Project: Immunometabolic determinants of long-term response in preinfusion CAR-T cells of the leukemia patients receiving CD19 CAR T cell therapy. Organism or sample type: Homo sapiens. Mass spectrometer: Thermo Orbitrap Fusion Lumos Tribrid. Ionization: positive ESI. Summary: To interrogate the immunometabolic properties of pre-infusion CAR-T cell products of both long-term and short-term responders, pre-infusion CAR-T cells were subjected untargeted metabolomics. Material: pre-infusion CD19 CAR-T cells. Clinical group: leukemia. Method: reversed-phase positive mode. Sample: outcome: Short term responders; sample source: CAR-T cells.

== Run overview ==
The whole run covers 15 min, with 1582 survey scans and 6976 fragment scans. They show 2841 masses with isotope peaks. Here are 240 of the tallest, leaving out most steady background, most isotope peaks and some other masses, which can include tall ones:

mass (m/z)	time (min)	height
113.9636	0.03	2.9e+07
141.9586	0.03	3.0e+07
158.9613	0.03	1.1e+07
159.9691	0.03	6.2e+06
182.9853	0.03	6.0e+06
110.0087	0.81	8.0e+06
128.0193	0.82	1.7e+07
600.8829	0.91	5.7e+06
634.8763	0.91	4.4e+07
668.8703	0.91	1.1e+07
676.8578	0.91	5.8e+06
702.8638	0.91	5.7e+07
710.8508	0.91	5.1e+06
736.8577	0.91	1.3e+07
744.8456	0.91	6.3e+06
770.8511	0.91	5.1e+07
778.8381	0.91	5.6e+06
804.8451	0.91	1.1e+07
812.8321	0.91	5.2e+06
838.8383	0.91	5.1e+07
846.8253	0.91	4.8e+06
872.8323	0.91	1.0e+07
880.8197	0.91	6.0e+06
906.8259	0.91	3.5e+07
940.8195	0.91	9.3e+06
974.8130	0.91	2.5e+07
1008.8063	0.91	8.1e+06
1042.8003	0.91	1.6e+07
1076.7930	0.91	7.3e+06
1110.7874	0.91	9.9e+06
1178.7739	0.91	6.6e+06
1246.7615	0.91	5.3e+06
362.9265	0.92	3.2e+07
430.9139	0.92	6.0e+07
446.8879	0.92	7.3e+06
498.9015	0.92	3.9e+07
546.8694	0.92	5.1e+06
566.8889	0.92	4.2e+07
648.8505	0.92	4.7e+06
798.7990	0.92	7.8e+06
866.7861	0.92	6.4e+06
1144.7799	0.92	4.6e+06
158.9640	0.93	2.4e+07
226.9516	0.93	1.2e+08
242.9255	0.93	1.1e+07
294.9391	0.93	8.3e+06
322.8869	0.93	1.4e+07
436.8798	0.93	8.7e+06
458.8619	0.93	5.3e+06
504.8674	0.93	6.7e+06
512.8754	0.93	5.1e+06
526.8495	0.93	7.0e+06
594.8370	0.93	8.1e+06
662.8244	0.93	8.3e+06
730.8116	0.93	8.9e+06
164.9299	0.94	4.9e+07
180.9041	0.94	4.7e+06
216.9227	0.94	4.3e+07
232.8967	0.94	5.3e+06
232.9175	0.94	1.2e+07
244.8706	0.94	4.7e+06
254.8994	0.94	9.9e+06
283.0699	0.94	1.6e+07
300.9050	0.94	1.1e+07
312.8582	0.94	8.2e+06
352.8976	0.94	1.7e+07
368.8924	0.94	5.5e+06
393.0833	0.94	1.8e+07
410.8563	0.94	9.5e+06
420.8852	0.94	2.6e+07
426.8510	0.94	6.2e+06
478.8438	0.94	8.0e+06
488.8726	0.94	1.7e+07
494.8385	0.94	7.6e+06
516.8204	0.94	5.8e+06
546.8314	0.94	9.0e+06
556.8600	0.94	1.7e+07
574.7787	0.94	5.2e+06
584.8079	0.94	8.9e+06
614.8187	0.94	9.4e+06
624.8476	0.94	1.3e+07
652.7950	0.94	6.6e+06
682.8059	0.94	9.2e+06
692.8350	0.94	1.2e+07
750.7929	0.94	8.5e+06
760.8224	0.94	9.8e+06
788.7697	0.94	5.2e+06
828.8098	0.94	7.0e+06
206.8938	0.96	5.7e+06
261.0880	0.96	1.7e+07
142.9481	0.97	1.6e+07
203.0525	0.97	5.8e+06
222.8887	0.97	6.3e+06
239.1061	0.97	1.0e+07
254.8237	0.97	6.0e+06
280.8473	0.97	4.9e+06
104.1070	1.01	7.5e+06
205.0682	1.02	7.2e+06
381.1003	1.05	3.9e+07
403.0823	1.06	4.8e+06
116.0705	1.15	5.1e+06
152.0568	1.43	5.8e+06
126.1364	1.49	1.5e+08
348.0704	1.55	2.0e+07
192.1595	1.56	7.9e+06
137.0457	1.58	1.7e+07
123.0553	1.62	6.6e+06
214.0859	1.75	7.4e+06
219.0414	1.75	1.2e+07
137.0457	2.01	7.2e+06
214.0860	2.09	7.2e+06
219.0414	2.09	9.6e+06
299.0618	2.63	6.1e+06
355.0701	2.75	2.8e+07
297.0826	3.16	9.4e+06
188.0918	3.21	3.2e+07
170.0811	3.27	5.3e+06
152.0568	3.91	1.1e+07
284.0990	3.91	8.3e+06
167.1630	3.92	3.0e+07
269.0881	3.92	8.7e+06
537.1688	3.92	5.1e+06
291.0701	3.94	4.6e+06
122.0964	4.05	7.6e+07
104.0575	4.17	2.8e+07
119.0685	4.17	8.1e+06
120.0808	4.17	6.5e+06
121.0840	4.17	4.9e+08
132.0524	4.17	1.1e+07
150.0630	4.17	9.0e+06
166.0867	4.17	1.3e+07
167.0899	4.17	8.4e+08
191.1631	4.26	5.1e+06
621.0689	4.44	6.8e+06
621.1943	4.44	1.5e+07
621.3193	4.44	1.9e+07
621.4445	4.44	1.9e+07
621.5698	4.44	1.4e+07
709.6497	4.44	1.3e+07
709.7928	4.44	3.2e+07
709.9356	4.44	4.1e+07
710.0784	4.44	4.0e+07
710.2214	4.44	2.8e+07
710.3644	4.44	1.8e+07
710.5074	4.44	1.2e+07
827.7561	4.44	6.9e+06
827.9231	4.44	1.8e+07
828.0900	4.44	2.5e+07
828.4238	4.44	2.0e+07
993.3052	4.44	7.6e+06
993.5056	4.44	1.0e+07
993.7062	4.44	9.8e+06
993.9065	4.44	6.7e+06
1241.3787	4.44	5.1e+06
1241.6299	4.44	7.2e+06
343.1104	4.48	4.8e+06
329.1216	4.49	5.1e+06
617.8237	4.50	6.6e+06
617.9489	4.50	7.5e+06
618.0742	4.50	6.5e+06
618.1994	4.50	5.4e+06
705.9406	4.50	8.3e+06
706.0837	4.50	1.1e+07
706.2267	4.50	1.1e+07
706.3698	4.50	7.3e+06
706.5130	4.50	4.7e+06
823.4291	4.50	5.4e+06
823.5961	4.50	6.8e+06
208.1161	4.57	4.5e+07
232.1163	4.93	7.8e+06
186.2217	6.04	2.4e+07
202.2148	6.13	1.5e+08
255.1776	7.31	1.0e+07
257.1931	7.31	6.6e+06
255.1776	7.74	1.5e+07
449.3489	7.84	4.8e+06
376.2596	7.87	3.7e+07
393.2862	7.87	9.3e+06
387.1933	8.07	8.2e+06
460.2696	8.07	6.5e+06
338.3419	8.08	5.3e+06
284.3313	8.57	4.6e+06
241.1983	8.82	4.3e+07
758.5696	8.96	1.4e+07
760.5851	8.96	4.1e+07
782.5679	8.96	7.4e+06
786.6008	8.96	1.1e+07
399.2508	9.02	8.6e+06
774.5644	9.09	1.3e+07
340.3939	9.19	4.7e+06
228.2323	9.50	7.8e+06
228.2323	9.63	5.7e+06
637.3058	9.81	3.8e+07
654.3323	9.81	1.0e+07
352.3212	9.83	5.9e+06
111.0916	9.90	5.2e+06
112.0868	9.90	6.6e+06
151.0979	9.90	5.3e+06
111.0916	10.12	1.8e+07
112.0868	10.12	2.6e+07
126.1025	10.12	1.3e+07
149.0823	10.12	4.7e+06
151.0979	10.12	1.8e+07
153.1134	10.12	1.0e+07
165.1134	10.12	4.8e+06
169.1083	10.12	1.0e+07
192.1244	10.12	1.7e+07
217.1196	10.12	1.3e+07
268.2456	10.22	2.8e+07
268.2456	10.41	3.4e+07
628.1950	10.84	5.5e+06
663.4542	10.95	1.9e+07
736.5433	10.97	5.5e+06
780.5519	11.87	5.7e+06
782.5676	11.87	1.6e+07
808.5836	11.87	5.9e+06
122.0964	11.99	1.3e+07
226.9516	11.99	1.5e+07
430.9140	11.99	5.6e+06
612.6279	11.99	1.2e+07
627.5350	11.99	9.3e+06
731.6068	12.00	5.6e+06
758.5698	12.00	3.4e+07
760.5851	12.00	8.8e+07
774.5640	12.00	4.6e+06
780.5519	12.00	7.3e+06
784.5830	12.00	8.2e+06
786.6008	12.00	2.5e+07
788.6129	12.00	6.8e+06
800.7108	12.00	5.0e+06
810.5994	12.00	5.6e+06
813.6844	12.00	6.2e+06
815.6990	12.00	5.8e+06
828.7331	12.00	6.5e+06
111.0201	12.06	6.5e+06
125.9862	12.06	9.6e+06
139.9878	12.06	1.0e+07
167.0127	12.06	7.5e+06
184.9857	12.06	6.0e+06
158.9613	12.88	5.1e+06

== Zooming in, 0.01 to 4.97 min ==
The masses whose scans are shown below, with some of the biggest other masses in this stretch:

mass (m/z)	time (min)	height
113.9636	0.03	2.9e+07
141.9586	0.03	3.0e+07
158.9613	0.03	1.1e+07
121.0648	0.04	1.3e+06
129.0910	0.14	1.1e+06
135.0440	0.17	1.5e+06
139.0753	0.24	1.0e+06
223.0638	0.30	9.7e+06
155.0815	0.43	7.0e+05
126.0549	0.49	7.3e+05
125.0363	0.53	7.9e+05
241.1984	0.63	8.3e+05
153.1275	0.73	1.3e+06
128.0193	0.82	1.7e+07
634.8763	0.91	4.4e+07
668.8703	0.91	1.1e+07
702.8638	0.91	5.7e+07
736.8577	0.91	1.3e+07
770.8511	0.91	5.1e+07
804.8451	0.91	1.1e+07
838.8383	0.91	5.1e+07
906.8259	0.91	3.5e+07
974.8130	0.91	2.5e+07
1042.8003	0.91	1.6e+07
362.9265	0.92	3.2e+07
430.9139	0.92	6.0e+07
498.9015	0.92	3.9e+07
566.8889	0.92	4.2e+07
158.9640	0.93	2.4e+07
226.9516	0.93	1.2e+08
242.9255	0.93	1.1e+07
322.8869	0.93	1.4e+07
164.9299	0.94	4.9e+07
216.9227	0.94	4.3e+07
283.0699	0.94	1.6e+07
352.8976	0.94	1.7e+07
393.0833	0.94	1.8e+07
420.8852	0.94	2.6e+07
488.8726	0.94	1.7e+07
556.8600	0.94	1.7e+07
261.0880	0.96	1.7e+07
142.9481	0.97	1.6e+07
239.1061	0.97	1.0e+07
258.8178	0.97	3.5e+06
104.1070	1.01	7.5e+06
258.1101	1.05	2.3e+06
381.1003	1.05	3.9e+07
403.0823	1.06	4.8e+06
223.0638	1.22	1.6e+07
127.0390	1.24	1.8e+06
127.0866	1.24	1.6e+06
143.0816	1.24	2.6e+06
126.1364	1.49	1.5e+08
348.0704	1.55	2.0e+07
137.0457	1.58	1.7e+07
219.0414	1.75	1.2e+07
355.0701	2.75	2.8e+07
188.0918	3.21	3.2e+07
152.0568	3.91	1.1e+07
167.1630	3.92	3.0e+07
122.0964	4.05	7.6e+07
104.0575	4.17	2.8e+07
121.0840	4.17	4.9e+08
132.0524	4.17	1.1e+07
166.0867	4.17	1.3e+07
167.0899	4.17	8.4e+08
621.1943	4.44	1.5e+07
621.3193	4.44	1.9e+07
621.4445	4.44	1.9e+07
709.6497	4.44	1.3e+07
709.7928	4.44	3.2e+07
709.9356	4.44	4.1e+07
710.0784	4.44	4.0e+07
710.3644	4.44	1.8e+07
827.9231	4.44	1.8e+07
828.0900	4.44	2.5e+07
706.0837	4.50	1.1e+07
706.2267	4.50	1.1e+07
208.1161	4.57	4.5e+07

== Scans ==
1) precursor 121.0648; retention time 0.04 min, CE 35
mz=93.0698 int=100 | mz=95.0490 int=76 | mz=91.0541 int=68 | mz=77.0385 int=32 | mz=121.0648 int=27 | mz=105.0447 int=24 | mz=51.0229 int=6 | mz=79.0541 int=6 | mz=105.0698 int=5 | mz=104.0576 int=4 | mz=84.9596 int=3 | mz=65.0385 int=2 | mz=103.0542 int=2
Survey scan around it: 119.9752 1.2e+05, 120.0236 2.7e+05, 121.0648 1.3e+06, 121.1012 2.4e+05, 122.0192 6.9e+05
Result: Composition C8H9O+; not identified further. Likely class: Benzene and substituted derivatives.

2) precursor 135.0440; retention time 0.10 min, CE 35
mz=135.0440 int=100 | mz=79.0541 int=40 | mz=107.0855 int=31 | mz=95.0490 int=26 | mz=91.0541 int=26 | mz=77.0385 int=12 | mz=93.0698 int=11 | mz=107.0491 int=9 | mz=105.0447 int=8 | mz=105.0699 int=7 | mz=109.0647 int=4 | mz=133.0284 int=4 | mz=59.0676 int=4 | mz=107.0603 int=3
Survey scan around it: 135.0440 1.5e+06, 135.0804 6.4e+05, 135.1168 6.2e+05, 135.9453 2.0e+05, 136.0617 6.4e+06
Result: Composition C8H7O2+; not identified further.
Chance of each structure:
- 2-(hydroxymethyl)benzoic acid, O=C(O)c1ccccc1CO as [M+H-H2O]+: 12%
- Phthalide, O=C1OCc2ccccc21 as [M+H]+: 5%
- not listed: 83%

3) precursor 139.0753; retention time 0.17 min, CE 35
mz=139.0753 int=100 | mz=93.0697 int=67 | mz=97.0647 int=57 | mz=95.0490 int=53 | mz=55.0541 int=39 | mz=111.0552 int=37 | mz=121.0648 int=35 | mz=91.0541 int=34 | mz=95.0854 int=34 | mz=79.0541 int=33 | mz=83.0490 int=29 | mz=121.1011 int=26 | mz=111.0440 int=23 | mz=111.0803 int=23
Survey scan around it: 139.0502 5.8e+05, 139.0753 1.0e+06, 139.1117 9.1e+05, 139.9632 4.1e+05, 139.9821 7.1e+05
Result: C8H11O2+; most likely C8H10O2 as [M+H]+. No structure assigned.

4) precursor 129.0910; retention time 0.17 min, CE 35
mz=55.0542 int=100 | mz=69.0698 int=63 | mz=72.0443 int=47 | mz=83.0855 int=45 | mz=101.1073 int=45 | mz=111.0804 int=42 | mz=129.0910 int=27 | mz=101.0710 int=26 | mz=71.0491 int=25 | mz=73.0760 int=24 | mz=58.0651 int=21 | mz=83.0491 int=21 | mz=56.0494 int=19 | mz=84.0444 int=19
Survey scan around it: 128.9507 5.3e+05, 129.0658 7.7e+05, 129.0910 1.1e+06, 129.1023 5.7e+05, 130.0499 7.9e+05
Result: C7H13O2+; most likely C7H12O2 as [M+H]+. No structure assigned.

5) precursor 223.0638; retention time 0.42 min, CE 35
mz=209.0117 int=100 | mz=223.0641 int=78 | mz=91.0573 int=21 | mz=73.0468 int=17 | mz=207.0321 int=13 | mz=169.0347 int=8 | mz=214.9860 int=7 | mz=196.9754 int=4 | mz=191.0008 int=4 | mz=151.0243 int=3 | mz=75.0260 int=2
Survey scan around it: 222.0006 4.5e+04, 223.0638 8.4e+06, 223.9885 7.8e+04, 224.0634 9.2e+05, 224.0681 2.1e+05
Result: Likely metal adduct ion.

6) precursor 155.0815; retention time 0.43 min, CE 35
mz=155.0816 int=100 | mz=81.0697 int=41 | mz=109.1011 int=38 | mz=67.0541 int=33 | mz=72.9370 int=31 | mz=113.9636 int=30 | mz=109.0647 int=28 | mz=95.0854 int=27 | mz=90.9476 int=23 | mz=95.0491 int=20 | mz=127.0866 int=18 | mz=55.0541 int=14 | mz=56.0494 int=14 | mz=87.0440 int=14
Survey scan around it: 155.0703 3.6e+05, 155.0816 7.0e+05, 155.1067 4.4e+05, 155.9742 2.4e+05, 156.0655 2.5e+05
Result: Neutral losses: CO to 127.0866. Ion formula probably C7H11N2O2+. The spectrum may be mixed.

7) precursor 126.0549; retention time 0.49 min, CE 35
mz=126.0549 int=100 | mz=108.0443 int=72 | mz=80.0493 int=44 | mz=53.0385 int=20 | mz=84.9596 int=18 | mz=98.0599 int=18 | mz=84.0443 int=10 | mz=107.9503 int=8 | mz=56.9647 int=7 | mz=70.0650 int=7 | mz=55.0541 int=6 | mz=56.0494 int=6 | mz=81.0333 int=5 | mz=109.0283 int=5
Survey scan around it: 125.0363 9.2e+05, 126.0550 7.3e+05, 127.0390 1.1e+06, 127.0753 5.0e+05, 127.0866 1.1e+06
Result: C6H8NO2+; most likely C6H7NO2 as [M+H]+. No structure assigned.
Chance of each structure for C6H7NO2 [M+H]+:
- 4-Aminocatechol, Nc1ccc(O)c(O)c1: 13%
- 3-aminobenzene-1,2-diol, Nc1cccc(O)c1O: 3%
- 4-aminobenzene-1,3-diol, Nc1ccc(O)cc1O: 3%
- not listed: 81%

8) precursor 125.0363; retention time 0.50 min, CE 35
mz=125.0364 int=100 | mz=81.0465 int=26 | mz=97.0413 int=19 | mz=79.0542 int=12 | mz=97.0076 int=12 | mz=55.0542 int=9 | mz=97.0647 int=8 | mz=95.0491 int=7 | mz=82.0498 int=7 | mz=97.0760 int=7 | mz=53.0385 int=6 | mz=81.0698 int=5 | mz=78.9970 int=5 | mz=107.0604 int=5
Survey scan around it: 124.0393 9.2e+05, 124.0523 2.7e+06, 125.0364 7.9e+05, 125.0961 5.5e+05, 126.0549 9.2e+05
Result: Neutral losses: CO to 97.0413, CO2 to 81.0465. Fragments with one fitting formula: 53.0385 C4H5+. The spectrum may be mixed.

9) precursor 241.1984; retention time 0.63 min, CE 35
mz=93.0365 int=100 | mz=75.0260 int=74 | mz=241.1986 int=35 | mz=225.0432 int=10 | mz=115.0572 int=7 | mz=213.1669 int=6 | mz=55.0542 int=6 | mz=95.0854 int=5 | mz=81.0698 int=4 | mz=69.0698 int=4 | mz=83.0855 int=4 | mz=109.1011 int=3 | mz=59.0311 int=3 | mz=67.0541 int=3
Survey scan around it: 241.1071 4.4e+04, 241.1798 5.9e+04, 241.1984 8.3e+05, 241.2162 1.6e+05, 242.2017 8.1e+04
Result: Fragments with one fitting formula: 95.0854 C7H11+, 55.0542 C4H7+.

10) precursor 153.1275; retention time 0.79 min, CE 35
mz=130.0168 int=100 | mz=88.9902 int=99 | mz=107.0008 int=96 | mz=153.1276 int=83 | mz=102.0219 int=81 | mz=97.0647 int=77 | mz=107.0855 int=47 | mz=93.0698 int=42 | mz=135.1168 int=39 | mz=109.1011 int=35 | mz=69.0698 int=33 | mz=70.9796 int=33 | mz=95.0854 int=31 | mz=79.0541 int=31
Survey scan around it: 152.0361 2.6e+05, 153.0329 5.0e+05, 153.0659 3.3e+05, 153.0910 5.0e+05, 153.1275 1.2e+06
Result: Neutral losses: H2O to 135.1168, C2H6O to 107.0855, C4H8 to 97.0647. C10H17O+; most likely C10H16O as [M+H]+. No structure assigned. The spectrum may be mixed.

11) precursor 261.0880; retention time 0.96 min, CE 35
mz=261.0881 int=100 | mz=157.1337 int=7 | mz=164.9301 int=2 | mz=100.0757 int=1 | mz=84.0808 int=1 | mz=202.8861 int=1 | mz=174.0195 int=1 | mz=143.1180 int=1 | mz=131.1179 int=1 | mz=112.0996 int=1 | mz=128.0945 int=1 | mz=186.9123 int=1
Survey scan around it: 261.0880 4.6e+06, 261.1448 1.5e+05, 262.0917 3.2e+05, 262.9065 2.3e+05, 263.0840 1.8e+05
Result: [M+Na]+ of C8H18N2O4S: 4-(2-Hydroxyethyl)-1-piperazineethanesulfonic acid, O=S(=O)(O)CCN1CCN(CCO)CC1.
Chance of each structure for C8H18N2O4S [M+Na]+:
- 4-(2-Hydroxyethyl)-1-piperazineethanesulfonic acid, O=S(=O)(O)CCN1CCN(CCO)CC1: 95%
- not listed: 5%

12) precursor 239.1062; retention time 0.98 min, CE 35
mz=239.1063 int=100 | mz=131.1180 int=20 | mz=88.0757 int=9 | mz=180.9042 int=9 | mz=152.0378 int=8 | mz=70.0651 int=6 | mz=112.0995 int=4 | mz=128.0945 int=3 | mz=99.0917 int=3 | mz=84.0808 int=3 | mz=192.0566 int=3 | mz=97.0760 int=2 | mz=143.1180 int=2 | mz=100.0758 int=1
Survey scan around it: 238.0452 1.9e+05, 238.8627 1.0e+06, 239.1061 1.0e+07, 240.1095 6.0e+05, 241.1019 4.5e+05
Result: Elutes with scan 11, and together they fit one molecule, C8H18N2O4S, as [M+Na]+ there and [M+H]+ here. Neutral formula C8H18N2O4S ([M+H]+); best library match 4-(2-Hydroxyethyl)-1-piperazineethanesulfonic acid, SMILES O=S(=O)(O)CCN1CCN(CCO)CC1. Regioisomers cannot be ruled out by MS2.

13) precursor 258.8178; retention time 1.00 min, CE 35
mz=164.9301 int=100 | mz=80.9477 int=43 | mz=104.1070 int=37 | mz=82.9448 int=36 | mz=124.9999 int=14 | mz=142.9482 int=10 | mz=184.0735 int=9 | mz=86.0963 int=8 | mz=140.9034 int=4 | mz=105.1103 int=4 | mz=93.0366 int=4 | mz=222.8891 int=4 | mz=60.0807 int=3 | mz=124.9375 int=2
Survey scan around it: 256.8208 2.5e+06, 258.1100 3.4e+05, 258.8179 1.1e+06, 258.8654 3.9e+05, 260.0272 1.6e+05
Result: Likely inorganic or metal-containing ion.

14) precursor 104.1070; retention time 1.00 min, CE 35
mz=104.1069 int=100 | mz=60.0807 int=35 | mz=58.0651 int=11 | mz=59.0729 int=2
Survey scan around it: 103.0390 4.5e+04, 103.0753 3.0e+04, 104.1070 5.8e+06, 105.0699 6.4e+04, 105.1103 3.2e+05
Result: Composition C5H14NO+; not identified further. Likely class: Organonitrogen compounds. May be an in-source fragment.

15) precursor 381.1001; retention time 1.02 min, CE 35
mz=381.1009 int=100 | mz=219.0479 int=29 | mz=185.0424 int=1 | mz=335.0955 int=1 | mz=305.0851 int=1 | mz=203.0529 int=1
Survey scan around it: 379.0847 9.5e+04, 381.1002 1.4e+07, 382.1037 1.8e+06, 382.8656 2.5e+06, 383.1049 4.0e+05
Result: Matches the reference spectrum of Lactobionic acid. Formula C12H22O12, ion [M+Na]+, structure O=C(O)C(O)C(O)C(OC1OC(CO)C(O)C(O)C1O)C(O)CO. Stereochemistry is not determined. Belongs to Lipids and lipid-like molecules > Fatty Acyls.

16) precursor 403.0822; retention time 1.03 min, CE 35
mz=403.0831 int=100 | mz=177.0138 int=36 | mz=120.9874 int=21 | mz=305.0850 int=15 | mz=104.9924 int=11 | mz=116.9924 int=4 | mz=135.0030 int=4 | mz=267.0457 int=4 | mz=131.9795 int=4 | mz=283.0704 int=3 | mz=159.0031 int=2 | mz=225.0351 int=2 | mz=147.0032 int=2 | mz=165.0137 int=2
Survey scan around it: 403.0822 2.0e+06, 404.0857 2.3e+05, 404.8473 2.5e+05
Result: Comes out with scan 15, and together they fit one molecule, C12H22O12, as [M+Na]+ there and [M+2Na-H]+ here. Going by this scan only: Unassigned.

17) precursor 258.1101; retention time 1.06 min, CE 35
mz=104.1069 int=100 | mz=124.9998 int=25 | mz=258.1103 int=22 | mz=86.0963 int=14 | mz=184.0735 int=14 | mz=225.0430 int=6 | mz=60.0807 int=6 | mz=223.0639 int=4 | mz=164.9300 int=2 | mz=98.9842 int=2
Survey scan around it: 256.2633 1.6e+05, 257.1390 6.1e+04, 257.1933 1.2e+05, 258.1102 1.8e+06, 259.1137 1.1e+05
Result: Composition C8H21NO6P+; not identified further. Likely class: Glycerophospholipids.

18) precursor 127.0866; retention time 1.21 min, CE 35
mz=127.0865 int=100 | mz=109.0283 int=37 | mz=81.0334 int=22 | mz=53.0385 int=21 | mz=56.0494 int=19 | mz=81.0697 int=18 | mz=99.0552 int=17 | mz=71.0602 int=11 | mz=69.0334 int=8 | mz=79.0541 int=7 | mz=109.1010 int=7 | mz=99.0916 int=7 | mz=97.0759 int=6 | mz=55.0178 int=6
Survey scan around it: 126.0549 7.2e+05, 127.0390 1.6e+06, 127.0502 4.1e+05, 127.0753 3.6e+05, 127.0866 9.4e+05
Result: Neutral losses: C2H4 to 99.0552. Ion formula probably C6H11N2O+. The spectrum may be mixed.

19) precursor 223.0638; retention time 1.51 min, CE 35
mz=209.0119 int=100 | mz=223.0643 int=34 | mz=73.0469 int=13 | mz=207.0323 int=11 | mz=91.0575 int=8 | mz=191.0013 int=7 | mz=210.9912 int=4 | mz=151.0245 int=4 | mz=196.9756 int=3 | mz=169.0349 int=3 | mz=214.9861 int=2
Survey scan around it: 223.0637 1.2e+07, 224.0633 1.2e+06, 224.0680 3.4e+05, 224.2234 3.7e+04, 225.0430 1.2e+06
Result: Likely metal adduct ion.

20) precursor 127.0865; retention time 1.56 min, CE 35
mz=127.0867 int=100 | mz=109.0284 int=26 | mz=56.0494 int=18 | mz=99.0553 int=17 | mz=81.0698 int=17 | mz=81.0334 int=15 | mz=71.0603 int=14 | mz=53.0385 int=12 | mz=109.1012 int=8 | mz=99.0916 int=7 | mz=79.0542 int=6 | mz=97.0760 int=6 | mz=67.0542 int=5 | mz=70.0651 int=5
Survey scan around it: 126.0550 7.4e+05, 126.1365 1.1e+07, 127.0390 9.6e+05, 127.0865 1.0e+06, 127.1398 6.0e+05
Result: Neutral losses: C2H4 to 99.0553. Ion formula probably C6H11N2O+. The spectrum may be mixed.

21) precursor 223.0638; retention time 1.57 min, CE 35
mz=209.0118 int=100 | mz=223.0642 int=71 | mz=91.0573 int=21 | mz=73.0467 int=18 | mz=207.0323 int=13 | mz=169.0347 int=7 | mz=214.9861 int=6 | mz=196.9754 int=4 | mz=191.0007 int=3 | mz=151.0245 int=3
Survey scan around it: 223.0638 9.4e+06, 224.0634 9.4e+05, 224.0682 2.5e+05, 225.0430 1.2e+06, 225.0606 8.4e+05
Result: Likely metal adduct ion.

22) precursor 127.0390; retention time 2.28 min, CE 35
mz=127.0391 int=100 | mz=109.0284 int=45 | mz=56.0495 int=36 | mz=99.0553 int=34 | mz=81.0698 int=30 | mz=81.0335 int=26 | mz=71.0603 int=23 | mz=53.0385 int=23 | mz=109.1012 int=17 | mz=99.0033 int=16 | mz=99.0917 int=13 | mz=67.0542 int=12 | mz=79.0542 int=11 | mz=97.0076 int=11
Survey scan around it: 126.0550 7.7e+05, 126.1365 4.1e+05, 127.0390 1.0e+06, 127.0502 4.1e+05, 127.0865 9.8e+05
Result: Neutral losses: H2O to 109.0284, CH2O2 to 81.0335, C2H2O3 to 53.0385. Fragments with one fitting formula: 109.0284 C6H5O2+, 81.0335 C5H5O+, 79.0542 C6H7+, 67.0542 C5H7+, 53.0385 C4H5+. The spectrum may be mixed.

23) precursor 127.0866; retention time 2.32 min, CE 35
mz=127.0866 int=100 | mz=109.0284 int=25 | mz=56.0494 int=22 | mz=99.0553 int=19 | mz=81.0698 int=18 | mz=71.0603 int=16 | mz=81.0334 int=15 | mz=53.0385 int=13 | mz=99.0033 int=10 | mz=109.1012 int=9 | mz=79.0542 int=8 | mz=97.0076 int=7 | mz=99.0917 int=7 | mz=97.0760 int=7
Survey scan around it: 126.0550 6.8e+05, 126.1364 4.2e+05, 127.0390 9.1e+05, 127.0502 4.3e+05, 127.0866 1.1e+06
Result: Neutral losses: C2H4 to 99.0553. Ion formula probably C6H11N2O+. The spectrum may be mixed.

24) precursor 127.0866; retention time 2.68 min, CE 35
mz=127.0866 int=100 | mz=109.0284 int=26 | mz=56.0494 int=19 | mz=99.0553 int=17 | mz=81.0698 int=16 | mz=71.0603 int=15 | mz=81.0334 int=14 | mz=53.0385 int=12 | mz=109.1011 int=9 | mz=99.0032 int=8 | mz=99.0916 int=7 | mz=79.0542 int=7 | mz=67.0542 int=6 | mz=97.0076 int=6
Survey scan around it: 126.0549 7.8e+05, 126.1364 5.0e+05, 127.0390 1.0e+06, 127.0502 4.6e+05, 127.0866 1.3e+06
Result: Neutral losses: C2H4 to 99.0553. Ion formula probably C6H11N2O+. The spectrum may be mixed.

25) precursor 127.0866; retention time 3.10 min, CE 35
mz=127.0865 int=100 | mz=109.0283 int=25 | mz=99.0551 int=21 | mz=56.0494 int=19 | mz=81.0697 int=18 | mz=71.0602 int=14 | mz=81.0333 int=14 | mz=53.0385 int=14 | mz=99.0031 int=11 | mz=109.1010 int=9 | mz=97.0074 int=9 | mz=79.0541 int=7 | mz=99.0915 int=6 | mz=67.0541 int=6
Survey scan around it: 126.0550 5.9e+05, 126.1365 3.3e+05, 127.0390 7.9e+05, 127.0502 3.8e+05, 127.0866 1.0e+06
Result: Neutral losses: C2H4 to 99.0551. Ion formula probably C6H11N2O+. The spectrum may be mixed.

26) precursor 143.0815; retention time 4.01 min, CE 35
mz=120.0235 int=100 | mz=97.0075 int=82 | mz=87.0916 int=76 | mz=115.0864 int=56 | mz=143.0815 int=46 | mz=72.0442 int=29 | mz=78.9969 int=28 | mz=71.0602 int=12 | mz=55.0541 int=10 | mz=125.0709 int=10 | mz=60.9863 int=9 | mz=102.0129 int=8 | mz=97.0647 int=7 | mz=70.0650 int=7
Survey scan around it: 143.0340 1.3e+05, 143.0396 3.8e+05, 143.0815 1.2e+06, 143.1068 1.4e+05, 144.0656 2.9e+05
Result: Neutral losses: CO to 115.0864. Composition C6H11N2O2+; not identified further.

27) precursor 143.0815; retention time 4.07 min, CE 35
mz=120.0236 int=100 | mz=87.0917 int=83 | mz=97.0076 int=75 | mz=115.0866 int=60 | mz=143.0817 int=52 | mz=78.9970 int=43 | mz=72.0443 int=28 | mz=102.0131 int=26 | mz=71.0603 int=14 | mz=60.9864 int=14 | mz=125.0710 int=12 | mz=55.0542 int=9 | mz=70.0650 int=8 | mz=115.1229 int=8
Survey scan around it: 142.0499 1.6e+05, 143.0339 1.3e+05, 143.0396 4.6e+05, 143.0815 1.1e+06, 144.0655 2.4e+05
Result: Neutral losses: H2O to 125.0710, CO to 115.0866. Composition C6H11N2O2+; not identified further.

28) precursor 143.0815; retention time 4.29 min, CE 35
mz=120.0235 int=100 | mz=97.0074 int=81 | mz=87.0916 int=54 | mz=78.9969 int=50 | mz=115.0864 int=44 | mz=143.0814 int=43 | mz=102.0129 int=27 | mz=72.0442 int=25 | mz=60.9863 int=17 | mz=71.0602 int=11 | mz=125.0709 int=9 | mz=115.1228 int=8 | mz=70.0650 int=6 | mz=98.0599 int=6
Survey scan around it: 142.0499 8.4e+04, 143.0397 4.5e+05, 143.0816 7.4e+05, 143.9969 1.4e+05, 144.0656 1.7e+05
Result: Neutral losses: CO to 115.0864. Composition C6H11N2O2+; not identified further. Much of the strong signal is not assigned to this ion. The spectrum may be mixed.

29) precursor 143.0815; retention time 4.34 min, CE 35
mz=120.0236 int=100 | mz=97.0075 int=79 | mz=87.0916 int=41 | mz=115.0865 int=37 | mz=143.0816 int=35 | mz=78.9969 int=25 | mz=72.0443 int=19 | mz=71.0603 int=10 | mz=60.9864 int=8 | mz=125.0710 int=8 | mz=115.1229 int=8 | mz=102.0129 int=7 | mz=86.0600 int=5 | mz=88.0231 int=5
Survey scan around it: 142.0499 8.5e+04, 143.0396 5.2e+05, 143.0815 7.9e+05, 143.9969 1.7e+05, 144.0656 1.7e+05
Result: Neutral losses: CO to 115.0865. Composition C6H11N2O2+; not identified further. Much of the strong signal is not assigned to this ion. The spectrum may be mixed.

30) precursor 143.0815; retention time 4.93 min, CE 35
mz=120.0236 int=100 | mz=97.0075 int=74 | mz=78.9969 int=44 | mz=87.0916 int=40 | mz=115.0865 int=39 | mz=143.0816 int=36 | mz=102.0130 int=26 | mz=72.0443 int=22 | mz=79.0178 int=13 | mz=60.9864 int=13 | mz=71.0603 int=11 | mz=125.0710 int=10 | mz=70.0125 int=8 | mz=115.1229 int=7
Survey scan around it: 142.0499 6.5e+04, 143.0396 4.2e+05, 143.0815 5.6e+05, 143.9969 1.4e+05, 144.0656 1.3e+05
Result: Neutral losses: CO to 115.0865. Composition C6H11N2O2+; not identified further. Much of the strong signal is not assigned to this ion. The spectrum may be mixed.

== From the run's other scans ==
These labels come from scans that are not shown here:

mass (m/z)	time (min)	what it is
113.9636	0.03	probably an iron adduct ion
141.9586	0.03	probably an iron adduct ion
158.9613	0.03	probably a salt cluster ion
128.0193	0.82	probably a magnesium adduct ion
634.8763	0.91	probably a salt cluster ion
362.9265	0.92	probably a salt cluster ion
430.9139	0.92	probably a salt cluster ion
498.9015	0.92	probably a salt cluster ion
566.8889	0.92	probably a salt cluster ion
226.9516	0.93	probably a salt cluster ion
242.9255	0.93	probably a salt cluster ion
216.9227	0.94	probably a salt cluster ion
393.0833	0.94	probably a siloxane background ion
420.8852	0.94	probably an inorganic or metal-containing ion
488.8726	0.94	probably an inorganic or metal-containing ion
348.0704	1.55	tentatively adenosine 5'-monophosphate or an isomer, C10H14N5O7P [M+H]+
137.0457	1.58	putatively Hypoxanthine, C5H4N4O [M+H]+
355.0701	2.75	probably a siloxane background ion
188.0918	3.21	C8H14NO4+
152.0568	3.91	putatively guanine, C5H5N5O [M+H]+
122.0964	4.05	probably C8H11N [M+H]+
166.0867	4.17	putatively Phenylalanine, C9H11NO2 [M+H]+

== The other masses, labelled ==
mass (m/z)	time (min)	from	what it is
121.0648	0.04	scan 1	C8H9O+
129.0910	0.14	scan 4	probably C7H12O2 [M+H]+
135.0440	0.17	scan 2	C8H7O2+
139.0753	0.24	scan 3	probably C8H10O2 [M+H]+
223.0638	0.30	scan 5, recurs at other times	probably a metal adduct ion (perhaps background, or a peak's tail)
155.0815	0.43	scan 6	tentatively C7H11N2O2+ (the spectrum may be mixed)
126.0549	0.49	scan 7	probably C6H7NO2 [M+H]+
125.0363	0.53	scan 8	unassigned
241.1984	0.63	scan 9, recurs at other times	unassigned (perhaps background, or a peak's tail)
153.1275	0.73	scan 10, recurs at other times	probably C10H16O [M+H]+ (the spectrum may be mixed) (perhaps background, or a peak's tail)
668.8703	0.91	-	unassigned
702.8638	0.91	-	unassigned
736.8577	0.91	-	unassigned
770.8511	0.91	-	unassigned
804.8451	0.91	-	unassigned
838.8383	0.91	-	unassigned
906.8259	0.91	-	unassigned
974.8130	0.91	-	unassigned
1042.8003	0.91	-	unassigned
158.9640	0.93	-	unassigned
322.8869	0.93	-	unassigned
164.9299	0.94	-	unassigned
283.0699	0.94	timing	probably [M+2Na-H]+ of the molecule that gives 261.0880 (C8H18N2O4S), usually a lab contaminant
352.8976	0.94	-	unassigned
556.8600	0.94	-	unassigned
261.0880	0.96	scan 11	4-(2-Hydroxyethyl)-1-piperazineethanesulfonic acid, C8H18N2O4S [M+Na]+, usually a lab contaminant
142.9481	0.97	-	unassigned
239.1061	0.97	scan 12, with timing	probably [M+H]+ of the molecule that gives 261.0880 (C8H18N2O4S), usually a lab contaminant
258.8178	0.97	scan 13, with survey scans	probably an isotope peak of 256.8208
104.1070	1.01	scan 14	C5H14NO+
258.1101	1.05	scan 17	C8H21NO6P+
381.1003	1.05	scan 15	putatively Lactobionic acid or an isomer, C12H22O12 [M+Na]+
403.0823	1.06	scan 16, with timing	probably [M+2Na-H]+ of the molecule that gives 381.1003 (putatively Lactobionic acid or an isomer)
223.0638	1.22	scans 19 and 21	probably a metal adduct ion
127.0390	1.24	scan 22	unassigned
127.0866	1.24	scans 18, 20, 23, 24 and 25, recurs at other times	tentatively C6H11N2O+ (the spectrum may be mixed) (perhaps background, or a peak's tail)
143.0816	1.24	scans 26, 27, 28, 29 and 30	probably C6H11N2O2+
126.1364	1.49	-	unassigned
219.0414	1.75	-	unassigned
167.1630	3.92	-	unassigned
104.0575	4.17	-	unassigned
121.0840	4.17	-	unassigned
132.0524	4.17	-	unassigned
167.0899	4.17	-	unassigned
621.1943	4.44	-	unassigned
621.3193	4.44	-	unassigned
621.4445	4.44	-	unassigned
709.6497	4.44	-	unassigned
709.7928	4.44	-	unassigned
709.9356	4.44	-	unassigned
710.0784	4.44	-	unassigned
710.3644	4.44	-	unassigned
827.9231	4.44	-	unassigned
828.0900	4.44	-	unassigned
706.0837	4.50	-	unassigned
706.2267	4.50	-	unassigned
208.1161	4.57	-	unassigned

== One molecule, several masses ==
- At 0.96 min, 3 masses probably come from one molecule, 4-(2-Hydroxyethyl)-1-piperazineethanesulfonic acid (C8H18N2O4S), usually a lab contaminant: 261.0880 [M+Na]+, 239.1061 [M+H]+ and 283.0699 [M+2Na-H]+.
- At 1.05 min, 2 masses probably come from one molecule, putatively Lactobionic acid or an isomer (C12H22O12): 381.1003 [M+Na]+ and 403.0823 [M+2Na-H]+.